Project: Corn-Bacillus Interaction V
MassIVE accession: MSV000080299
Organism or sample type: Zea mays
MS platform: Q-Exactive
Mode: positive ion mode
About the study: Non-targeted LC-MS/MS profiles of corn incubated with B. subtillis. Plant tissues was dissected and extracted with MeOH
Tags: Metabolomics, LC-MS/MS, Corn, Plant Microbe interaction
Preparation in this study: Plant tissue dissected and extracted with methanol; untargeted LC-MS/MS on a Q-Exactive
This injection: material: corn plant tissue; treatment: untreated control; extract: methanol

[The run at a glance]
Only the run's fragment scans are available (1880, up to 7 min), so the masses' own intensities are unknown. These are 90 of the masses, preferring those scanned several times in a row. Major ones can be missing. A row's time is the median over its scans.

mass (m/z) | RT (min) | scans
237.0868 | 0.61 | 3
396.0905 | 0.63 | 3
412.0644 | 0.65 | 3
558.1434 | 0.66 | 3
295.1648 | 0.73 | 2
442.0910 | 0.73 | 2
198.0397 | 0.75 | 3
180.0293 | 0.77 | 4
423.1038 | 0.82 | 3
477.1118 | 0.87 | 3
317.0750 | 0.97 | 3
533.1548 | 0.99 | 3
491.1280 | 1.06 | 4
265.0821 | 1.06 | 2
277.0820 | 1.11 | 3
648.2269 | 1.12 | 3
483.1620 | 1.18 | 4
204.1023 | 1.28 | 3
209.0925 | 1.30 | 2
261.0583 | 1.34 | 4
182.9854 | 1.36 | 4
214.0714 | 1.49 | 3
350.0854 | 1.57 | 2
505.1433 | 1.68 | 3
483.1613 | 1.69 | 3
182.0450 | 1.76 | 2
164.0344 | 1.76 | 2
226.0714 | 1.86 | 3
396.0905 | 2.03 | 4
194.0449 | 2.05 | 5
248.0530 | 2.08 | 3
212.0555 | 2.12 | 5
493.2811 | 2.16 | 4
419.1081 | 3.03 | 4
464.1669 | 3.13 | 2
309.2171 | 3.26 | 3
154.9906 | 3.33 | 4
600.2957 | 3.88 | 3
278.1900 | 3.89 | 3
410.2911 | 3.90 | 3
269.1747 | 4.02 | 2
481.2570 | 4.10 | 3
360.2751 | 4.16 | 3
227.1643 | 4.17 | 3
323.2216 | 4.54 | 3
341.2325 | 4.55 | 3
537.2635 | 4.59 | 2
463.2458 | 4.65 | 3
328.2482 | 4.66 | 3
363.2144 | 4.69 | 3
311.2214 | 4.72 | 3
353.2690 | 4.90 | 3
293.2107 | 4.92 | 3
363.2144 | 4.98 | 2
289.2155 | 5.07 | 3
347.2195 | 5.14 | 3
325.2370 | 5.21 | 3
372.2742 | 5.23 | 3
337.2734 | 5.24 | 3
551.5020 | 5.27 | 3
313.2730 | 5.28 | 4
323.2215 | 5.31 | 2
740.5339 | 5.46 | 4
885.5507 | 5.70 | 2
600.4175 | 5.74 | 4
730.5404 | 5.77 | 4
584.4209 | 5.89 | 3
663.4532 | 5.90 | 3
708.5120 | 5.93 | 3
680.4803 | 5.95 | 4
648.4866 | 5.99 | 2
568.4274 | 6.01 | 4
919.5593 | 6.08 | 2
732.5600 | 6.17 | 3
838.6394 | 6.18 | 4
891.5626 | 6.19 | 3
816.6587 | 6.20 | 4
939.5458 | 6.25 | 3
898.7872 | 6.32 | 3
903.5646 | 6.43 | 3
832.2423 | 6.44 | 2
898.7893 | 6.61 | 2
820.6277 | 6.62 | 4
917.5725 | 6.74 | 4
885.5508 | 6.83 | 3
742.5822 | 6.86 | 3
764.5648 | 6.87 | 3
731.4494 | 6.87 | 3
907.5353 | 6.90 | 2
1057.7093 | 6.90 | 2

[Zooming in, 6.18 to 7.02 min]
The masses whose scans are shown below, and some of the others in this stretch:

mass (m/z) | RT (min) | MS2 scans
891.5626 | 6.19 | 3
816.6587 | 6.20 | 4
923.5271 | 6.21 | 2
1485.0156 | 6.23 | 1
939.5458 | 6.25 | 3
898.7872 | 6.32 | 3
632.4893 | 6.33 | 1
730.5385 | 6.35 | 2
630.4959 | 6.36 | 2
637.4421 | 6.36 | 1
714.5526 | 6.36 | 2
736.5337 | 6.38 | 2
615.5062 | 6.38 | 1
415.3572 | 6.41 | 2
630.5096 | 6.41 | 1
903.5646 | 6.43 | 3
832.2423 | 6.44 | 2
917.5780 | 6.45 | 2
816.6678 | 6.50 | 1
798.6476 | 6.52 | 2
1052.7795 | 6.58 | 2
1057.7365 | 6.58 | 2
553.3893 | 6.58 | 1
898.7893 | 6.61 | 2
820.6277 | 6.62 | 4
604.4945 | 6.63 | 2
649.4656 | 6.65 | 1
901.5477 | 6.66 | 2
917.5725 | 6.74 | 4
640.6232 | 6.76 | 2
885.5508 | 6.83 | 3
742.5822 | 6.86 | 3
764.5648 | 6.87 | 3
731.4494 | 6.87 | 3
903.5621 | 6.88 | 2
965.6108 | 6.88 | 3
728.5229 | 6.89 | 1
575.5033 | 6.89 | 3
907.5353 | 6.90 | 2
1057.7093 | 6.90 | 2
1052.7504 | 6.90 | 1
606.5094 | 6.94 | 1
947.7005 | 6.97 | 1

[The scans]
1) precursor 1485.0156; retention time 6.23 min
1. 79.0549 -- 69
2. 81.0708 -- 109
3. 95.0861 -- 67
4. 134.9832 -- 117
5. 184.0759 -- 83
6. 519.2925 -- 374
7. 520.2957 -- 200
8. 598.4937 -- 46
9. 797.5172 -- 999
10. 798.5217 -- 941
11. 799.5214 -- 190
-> Small ions: 95.0861 C7H11+, 81.0708 C6H9+, 79.0549 C6H7+.

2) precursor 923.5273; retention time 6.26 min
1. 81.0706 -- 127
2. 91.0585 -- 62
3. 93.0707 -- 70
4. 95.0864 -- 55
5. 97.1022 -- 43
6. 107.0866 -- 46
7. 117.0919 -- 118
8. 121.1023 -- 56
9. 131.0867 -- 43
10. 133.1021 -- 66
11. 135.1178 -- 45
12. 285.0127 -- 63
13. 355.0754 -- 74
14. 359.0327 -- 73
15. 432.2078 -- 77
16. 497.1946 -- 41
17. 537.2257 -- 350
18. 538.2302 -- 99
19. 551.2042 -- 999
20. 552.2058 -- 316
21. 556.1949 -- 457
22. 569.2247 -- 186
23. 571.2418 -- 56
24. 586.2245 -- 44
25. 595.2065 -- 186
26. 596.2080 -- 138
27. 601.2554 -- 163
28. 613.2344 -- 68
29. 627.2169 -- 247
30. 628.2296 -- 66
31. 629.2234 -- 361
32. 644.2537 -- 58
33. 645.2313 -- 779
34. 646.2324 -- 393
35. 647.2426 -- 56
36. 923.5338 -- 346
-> Likely formula C55H72N4O7 ([M+Na]+, ion C55H72N4NaO7+). Another ion of the same compound would help confirm this. Confidence 0.72.
Peaks: 923.5338 = C55H72N4NaO7+ precursor; 629.2234 = C36H34N2NaO7+; 596.2080 = C36H31NNaO6+; 595.2065 = C37H32NaO6+; 586.2245 = C37H32NO6+; 569.2247 = C31H34N2NaO7+; 432.2078 = C29H26N3O+; 135.1178 = C10H15+; 133.1021 = C10H13+; 121.1023 = C9H13+; 117.0919 = C6H13O2+; 97.1022 = C7H13+; 95.0864 = C7H11+; 93.0707 = C7H9+; 81.0706 = C6H9+

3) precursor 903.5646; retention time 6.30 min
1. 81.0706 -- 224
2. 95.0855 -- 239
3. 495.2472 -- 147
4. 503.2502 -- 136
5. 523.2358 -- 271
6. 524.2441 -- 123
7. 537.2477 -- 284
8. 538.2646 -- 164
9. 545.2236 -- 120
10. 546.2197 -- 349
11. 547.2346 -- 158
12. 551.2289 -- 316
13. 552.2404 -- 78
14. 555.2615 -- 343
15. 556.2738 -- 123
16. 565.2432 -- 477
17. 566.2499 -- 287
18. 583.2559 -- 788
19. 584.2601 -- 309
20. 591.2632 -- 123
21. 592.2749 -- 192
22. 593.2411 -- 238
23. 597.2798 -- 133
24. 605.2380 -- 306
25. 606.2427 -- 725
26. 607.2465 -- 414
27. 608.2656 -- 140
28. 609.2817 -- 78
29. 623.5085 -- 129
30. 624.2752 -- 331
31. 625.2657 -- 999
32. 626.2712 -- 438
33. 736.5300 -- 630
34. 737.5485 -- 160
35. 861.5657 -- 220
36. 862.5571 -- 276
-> Tentative composition C55H75N4O7+. Confidence 0.59.
Structure candidates for C55H74N4O7 [M+H]+, most likely first: C=Cc1c(C)c2cc3nc(c4c5nc(cc6[nH]c(cc1[nH]2)c(C)c6CC)C(C)=C5C(=O)OC4(O)C(=O)OC)C(CCC(=O)OCC=C(C)CCCC(C)CCCC(C)CCCC(C)C)C3C, p=10%; C=Cc1c(C)c2cc3nc(c4c5[nH]c(cc6nc(cc1[nH]2)C1(CO)OC61CC)c(C)c5C(=O)C4C(=O)OC)C(CCC(=O)OCC=C(C)CCCC(C)CCCC(C)CCCC(C)C)C3C (in silico), p=3%; other, p=87%
Peaks: 862.5571 = C53H74N4O6+•; 861.5657 = C54H75N3O6+•; 625.2657 = C35H37N4O7+; 609.2817 = C38H41O7+; 608.2656 = C37H38NO7+; 607.2465 = C36H35N2O7+; 605.2380 = C35H33N4O6+; 597.2798 = C35H39N3O6+•; 593.2411 = C34H33N4O6+; 591.2632 = C35H35N4O5+; 583.2559 = C33H35N4O6+; 566.2499 = C33H34N4O5+•; 565.2432 = C33H33N4O5+; 556.2738 = C37H36N2O3+•; 552.2404 = C34H34NO6+; 551.2289 = C32H31N4O5+; 547.2346 = C33H31N4O4+; 537.2477 = C32H33N4O4+; 524.2441 = C33H34NO5+; 523.2358 = C31H31N4O4+; 503.2502 = C25H35N4O7+; 495.2472 = C28H35N2O6+; 95.0855 = C7H11+; 81.0706 = C6H9+

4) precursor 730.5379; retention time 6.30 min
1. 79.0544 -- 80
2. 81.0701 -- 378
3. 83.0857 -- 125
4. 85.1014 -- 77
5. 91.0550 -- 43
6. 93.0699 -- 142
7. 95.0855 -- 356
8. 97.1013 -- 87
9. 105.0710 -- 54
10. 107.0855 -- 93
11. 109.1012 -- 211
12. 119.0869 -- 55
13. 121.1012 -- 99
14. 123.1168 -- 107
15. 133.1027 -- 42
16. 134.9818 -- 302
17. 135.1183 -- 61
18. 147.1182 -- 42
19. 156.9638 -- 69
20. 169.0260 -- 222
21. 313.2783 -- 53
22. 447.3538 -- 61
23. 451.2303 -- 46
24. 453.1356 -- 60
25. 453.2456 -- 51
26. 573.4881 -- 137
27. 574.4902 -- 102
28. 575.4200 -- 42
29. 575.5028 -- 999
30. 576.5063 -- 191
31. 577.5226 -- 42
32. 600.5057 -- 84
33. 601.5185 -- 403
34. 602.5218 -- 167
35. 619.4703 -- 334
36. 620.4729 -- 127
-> The ion is C40H77NO8P+. A better scan would help confirm this. Confidence 0.95.
Peaks: 619.4703 = C34H68O7P+ (loss of C6H9NO); 601.5185 = C39H69O4+; 577.5226 = C37H69O4+ (loss of C3H8NO4P); 575.5028 = C37H67O4+ (loss of C3H10NO4P); 573.4881 = C37H65O4+; 169.0260 = C4H10O5P+; 123.1168 = C9H15+; 121.1012 = C9H13+; 109.1012 = C8H13+; 107.0855 = C8H11+; 105.0710 = C8H9+; 97.1013 = C7H13+; 95.0855 = C7H11+; 93.0699 = C7H9+; 91.0550 = C7H7+; 85.1014 = C6H13+; 83.0857 = C6H11+; 81.0701 = C6H9+; 79.0544 = C6H7+

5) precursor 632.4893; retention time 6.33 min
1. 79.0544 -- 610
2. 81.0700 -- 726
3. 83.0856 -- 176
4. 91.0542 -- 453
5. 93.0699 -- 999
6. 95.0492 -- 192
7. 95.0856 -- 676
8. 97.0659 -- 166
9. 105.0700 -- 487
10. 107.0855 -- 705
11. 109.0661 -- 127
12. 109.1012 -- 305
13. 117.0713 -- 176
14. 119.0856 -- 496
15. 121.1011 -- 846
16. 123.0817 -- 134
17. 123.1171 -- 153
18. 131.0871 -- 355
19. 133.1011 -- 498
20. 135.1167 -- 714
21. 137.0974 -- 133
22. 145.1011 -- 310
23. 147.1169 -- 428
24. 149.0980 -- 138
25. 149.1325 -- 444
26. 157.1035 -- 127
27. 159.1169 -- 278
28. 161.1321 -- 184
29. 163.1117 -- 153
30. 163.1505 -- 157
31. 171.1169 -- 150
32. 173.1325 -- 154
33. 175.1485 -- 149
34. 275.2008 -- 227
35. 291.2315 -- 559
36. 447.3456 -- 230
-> Best formula C38H65NO6 as [M+H]+; not identified further.
Peaks: 447.3456 = C28H47O4+ (loss of C10H19NO2); 291.2315 = C19H31O2+; 275.2008 = C18H27O2+; 175.1485 = C13H19+; 173.1325 = C13H17+; 171.1169 = C13H15+; 163.1117 = C11H15O+; 161.1321 = C12H17+; 159.1169 = C12H15+; 149.1325 = C11H17+; 147.1169 = C11H15+; 145.1011 = C11H13+; 135.1167 = C10H15+; 133.1011 = C10H13+; 123.1171 = C9H15+; 121.1011 = C9H13+; 119.0856 = C9H11+; 109.1012 = C8H13+; 107.0855 = C8H11+; 105.0700 = C8H9+; 95.0856 = C7H11+; 95.0492 = C6H7O+; 93.0699 = C7H9+; 91.0542 = C7H7+; 83.0856 = C6H11+; 81.0700 = C6H9+; 79.0544 = C6H7+

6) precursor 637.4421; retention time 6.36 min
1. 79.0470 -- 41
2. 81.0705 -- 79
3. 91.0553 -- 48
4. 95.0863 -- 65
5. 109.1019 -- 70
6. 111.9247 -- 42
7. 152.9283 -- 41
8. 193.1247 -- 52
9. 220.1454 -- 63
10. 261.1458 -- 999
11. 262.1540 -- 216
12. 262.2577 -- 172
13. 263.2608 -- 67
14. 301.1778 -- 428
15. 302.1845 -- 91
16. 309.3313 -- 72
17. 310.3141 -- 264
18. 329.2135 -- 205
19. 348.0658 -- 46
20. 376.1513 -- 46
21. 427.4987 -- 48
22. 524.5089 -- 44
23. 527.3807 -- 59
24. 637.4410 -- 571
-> Candidate ion formulas, none certain: C35H61N2O8+, score 0.12. Small ions: 109.1019 C8H13+, 95.0863 C7H11+, 81.0705 C6H9+.

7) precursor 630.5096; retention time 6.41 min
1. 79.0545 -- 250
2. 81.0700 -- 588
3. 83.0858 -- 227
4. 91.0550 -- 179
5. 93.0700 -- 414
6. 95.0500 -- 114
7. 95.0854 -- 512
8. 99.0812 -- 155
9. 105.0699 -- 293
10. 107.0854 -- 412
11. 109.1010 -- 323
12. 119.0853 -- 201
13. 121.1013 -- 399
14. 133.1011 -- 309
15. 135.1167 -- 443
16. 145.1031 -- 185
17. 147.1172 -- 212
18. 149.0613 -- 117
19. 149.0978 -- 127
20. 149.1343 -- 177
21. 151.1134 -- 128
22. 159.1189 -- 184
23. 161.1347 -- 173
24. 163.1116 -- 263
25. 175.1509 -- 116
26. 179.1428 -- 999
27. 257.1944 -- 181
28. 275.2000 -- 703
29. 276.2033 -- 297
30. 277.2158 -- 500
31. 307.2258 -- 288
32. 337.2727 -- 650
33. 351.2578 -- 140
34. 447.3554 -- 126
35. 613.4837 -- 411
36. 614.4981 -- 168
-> Tentative composition C39H68NO5+. Another ion of the same compound would help confirm this. Confidence 0.89.
Peaks: 613.4837 = C39H65O5+ (loss of NH3); 337.2727 = C21H37O3+; 307.2258 = C19H31O3+; 277.2158 = C18H29O2+; 275.2000 = C18H27O2+; 179.1428 = C12H19O+; 163.1116 = C11H15O+; 147.1172 = C11H15+; 135.1167 = C10H15+; 133.1011 = C10H13+; 121.1013 = C9H13+; 119.0853 = C9H11+; 109.1010 = C8H13+; 107.0854 = C8H11+; 105.0699 = C8H9+; 99.0812 = C6H11O+; 95.0854 = C7H11+; 95.0500 = C6H7O+; 93.0700 = C7H9+; 91.0550 = C7H7+; 83.0858 = C6H11+; 81.0700 = C6H9+; 79.0545 = C6H7+

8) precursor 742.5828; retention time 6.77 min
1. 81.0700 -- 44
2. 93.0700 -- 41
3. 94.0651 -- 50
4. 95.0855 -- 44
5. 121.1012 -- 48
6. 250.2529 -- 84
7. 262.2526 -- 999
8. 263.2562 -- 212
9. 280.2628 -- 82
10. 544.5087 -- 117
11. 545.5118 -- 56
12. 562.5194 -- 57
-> Lipid HexCer 36:2;O3 (C42H79NO9, [M+H]+); chains and positions are not fixed. Confidence 0.97.
Peaks: 562.5194 = C36H68NO3+ (loss of C6H12O6); 544.5087 = C36H66NO2+ (loss of C6H14O7); 280.2628 = C18H34NO+; 262.2526 = C18H32N+; 250.2529 = C17H32N+; 121.1012 = C9H13+; 95.0855 = C7H11+; 94.0651 = C6H8N+; 93.0700 = C7H9+; 81.0700 = C6H9+

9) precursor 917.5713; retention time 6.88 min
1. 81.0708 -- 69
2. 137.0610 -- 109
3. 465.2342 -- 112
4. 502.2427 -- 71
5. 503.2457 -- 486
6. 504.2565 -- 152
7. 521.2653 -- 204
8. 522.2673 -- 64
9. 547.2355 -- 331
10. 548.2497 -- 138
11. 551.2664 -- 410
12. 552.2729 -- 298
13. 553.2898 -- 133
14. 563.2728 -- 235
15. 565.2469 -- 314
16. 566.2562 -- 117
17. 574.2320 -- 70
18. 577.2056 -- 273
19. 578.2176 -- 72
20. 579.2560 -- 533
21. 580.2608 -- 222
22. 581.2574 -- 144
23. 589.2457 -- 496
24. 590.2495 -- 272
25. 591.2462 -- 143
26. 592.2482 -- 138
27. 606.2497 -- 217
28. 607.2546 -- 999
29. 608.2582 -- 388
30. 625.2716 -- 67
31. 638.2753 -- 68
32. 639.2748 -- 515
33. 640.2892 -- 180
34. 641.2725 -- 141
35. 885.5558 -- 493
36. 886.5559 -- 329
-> Small ions: 81.0708 C6H9+.

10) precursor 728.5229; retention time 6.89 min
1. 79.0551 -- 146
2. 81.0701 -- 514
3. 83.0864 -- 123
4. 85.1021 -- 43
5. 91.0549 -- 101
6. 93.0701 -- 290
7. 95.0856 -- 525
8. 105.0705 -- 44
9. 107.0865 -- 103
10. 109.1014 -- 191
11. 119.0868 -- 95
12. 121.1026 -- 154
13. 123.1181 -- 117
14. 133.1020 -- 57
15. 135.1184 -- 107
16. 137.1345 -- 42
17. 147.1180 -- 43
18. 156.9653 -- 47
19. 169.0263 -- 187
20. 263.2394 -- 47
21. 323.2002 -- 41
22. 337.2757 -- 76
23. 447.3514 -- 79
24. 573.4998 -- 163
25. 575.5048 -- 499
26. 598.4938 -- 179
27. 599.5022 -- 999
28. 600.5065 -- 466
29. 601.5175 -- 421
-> Tentative composition C40H75NO8P+. Confidence 0.79.
Structure candidates for C40H71O8P [M+NH4]+, most likely first: CCCCCC=CCC=CCCCCCCCC(=O)OCC(COP(=O)(O)OC)OC(=O)CCCCCCCC=CCC=CCCCCC, p=13%; other, p=87%
Peaks: 601.5175 = C39H69O4+ (loss of CH6NO4P); 599.5022 = C39H67O4+; 598.4938 = C35H69NO4P+ (loss of C5H6O4); 575.5048 = C37H67O4+ (loss of C3H8NO4P); 573.4998 = C34H70O4P+ (loss of C6H5NO4); 337.2757 = C21H37O3+; 169.0263 = C4H10O5P+; 133.1020 = C10H13+; 109.1014 = C8H13+; 107.0865 = C8H11+; 105.0705 = C8H9+; 95.0856 = C7H11+; 93.0701 = C7H9+; 91.0549 = C7H7+; 85.1021 = C6H13+; 83.0864 = C6H11+; 81.0701 = C6H9+; 79.0551 = C6H7+

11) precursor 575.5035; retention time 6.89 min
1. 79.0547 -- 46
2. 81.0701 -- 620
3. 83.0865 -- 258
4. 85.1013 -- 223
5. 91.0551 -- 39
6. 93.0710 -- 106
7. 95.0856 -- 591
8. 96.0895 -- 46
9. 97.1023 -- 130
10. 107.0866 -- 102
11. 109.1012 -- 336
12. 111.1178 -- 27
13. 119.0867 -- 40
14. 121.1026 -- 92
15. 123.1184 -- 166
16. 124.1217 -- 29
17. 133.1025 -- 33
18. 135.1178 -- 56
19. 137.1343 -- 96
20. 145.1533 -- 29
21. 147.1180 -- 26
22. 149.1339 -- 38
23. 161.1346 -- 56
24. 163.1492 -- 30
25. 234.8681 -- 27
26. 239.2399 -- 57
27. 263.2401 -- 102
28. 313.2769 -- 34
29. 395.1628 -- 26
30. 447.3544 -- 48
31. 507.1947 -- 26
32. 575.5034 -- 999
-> Tentative composition C37H67O4+.
Peaks: 575.5034 = C37H67O4+ precursor; 163.1492 = C12H19+; 135.1178 = C10H15+; 111.1178 = C8H15+; 109.1012 = C8H13+; 107.0866 = C8H11+; 97.1023 = C7H13+; 95.0856 = C7H11+; 93.0710 = C7H9+; 91.0551 = C7H7+; 85.1013 = C6H13+; 83.0865 = C6H11+; 81.0701 = C6H9+; 79.0547 = C6H7+

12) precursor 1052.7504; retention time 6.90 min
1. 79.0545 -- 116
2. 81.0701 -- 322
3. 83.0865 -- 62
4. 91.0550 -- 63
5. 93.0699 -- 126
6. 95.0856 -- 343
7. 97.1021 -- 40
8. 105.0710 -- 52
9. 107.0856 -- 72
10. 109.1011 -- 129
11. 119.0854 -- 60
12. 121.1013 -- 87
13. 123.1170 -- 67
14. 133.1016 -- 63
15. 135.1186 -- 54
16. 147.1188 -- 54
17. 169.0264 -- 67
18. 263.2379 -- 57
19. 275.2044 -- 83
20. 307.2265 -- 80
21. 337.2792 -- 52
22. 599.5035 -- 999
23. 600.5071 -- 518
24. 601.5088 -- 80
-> Small ions: 133.1016 C10H13+, 123.1170 C9H15+, 121.1013 C9H13+, 119.0854 C9H11+, 109.1011 C8H13+, 107.0856 C8H11+, 105.0710 C8H9+, 95.0856 C7H11+, 93.0699 C7H9+, 91.0550 C7H7+, 83.0865 C6H11+, 81.0701 C6H9+, 79.0545 C6H7+.

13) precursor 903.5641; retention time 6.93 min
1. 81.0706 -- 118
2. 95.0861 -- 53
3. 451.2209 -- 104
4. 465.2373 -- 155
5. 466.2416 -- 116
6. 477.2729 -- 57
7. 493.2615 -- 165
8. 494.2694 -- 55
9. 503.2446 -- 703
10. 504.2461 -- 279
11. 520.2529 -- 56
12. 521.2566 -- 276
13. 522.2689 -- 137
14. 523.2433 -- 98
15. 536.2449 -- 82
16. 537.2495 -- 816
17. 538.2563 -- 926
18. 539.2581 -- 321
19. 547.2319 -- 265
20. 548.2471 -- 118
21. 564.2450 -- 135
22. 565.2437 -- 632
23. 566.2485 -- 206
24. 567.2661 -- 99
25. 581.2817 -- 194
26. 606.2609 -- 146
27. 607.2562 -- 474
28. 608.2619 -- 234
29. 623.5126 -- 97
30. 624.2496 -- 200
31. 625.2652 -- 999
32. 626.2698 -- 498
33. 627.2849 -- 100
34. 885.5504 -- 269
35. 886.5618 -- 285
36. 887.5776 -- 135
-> [M+H]+ of C55H74N4O7; a weak lead is C=Cc1c(C)c2cc3nc(c4c5nc(cc6[nH]c(cc1[nH]2)c(C)c6CC)C(C)=C5C(=O)OC4(O)C(=O)OC)C(CCC(=O)OCC=C(C)CCCC(C)CCCC(C)CCCC(C)C)C3C or something close to it. Confidence 0.58.
Peaks: 886.5618 = C55H74N4O6+•; 885.5504 = C55H73N4O6+ (loss of H2O); 627.2849 = C35H39N4O7+; 625.2652 = C35H37N4O7+; 607.2562 = C35H35N4O6+; 606.2609 = C36H36N3O6+; 565.2437 = C33H33N4O5+; 537.2495 = C32H33N4O4+; 536.2449 = C34H34NO5+; 523.2433 = C29H35N2O7+; 522.2689 = C37H34N2O+•; 494.2694 = C33H36NO3+; 95.0861 = C7H11+; 81.0706 = C6H9+

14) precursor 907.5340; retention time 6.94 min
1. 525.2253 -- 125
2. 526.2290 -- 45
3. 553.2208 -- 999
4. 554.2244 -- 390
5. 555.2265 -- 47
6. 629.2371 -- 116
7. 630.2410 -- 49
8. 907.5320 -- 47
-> Tentative composition C55H72N4NaO6+. Confidence 0.51.
Structure candidates for C55H72N4O6 [M+Na]+, most likely first: Pheophytin-b, C=Cc1c(C)c2cc3nc(c4c5[nH]c(cc6nc(cc1[nH]2)C(C=O)=C6CC)c(C)c5C(=O)C4C(=O)OC)C(CCC(=O)OCC=C(C)CCCC(C)CCCC(C)CCCC(C)C)C3C, p=13%; other, p=87%

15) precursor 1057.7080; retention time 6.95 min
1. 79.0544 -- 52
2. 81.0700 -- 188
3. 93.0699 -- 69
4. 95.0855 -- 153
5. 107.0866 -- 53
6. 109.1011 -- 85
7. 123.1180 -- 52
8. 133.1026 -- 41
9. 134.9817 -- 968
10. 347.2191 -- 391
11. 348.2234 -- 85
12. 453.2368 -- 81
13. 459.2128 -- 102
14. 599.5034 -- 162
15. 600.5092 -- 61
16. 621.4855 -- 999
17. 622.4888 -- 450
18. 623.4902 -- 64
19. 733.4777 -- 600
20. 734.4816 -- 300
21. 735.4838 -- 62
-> Small ions: 109.1011 C8H13+, 95.0855 C7H11+, 93.0699 C7H9+, 81.0700 C6H9+, 79.0544 C6H7+.

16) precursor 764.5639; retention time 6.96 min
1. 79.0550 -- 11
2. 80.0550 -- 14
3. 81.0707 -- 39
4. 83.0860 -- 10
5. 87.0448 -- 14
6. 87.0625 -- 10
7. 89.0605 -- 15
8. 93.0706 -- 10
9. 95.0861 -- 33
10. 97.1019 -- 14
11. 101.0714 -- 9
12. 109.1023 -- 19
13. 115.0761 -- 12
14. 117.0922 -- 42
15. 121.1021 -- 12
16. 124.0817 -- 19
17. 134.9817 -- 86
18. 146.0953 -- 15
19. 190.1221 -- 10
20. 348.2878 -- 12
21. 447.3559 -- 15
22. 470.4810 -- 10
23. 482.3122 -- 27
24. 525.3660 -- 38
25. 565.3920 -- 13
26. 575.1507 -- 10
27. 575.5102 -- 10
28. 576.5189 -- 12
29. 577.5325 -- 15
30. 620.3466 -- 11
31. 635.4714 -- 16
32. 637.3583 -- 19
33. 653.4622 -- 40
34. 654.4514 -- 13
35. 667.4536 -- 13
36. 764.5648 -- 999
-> Appears at about the same time as scan 8, and together they fit one molecule, C42H79NO9, as [M+H]+ there and [M+Na]+ here. So this ion is probably C42H79NNaO9+.
Peaks: 764.5648 = C42H79NNaO9+ precursor; 654.4514 = C34H65NNaO9+ (loss of C8H14); 576.5189 = C33H70NO6+ (loss of C9H9NaO3); 190.1221 = C12H16NO+; 121.1021 = C9H13+; 115.0761 = C6H11O2+; 109.1023 = C8H13+; 97.1019 = C7H13+; 95.0861 = C7H11+; 93.0706 = C7H9+; 87.0448 = C4H7O2+; 83.0860 = C6H11+; 81.0707 = C6H9+; 79.0550 = C6H7+

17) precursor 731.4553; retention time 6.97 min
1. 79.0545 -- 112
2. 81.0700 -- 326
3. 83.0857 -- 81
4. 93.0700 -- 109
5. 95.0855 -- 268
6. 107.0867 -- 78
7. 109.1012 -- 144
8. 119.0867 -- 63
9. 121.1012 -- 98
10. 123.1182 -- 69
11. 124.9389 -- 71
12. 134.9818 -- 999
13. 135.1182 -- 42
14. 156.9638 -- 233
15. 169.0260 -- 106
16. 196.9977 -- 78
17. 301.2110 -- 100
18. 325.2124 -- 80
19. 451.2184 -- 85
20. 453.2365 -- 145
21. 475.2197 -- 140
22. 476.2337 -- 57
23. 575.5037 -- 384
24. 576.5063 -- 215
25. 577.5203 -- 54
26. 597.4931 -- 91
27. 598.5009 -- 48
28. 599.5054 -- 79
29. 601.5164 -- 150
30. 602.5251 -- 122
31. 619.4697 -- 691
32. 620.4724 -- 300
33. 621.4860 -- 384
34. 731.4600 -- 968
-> Small ions: 121.1012 C9H13+, 109.1012 C8H13+, 95.0855 C7H11+, 93.0700 C7H9+, 83.0857 C6H11+, 81.0700 C6H9+, 79.0545 C6H7+.

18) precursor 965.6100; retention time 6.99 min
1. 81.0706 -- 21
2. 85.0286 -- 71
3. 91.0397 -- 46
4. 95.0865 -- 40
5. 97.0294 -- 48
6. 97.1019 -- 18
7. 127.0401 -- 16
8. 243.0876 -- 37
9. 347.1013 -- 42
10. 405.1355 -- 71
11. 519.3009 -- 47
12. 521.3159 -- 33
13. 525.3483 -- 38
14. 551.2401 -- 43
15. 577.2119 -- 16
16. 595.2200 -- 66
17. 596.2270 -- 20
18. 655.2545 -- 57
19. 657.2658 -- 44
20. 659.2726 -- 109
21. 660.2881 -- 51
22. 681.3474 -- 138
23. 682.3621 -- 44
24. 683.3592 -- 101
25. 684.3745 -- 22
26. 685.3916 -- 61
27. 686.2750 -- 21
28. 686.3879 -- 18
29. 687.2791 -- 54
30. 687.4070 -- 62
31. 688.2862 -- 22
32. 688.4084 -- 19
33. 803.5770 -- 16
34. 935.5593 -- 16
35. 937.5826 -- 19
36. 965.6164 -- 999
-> Tentative composition C51H91NaO13P+. A better scan would help confirm this.

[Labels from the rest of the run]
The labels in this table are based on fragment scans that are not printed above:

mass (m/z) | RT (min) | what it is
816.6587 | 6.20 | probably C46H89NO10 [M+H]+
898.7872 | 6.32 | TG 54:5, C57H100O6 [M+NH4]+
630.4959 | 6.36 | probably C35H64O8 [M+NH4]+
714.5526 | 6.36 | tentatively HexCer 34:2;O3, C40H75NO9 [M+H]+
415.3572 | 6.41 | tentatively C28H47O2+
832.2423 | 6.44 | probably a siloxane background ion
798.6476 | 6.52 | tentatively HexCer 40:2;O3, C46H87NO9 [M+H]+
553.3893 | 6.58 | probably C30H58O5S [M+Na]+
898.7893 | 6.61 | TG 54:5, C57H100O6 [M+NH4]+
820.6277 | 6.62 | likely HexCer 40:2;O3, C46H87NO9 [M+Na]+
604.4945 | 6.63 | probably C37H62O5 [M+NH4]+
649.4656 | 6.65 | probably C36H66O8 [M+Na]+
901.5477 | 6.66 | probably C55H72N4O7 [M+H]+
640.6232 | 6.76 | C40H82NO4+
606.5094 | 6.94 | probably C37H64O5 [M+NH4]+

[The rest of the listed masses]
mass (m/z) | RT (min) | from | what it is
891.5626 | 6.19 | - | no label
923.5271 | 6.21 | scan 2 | probably C55H72N4O7 [M+Na]+
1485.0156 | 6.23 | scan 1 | no label
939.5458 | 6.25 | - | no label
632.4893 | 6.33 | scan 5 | probably C38H65NO6 [M+H]+
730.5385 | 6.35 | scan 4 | probably C40H77NO8P+
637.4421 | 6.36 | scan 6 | no label
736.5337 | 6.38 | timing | probably [M+Na]+ of the molecule that gives 714.5526 (tentatively HexCer 34:2;O3)
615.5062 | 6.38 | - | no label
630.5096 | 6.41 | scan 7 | tentatively C39H68NO5+
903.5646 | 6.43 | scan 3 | tentatively C55H75N4O7+
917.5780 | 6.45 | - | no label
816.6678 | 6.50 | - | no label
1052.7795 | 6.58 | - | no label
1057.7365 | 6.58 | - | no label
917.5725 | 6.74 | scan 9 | no label
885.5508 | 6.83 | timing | probably [M+H-H2O]+ of the molecule that gives 903.5621 (C55H74N4O7)
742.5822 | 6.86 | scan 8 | HexCer 36:2;O3, C42H79NO9 [M+H]+
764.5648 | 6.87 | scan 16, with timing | probably [M+Na]+ of the molecule that gives 742.5822 (HexCer 36:2;O3)
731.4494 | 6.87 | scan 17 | no label
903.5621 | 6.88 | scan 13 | tentatively C=Cc1c(C)c2cc3nc(c4c5nc(cc6[nH]c(cc1[nH]2)c(C)c6CC)C(C)=C5C(=O)OC4(O)C(=O)OC)C(CCC(=O)OCC=C(C)CCCC(C)CCCC(C)CCCC(C)C)C3C or an isomer, C55H74N4O7 [M+H]+
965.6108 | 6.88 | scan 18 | tentatively C51H91NaO13P+
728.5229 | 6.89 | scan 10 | tentatively C40H75NO8P+
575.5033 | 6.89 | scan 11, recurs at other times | tentatively C37H67O4+ (perhaps background, or a peak's tail)
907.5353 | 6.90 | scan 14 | tentatively C55H72N4NaO6+
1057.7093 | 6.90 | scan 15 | no label
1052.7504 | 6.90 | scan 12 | no label
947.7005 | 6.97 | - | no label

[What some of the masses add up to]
- At 6.36 min, 2 masses probably come from one molecule, tentatively HexCer 34:2;O3 (C40H75NO9): 714.5526 [M+H]+ and 736.5337 [M+Na]+.
- At 6.86 min, 2 masses probably come from one molecule, HexCer 36:2;O3 (C42H79NO9): 742.5822 [M+H]+ and 764.5648 [M+Na]+.
- At 6.88 min, 2 masses probably come from one molecule, tentatively C=Cc1c(C)c2cc3nc(c4c5nc(cc6[nH]c(cc1[nH]2)c(C)c6CC)C(C)=C5C(=O)OC4(O)C(=O)OC)C(CCC(=O)OCC=C(C)CCCC(C)CCCC(C)CCCC(C)C)C3C or an isomer (C55H74N4O7): 903.5621 [M+H]+ and 885.5508 [M+H-H2O]+.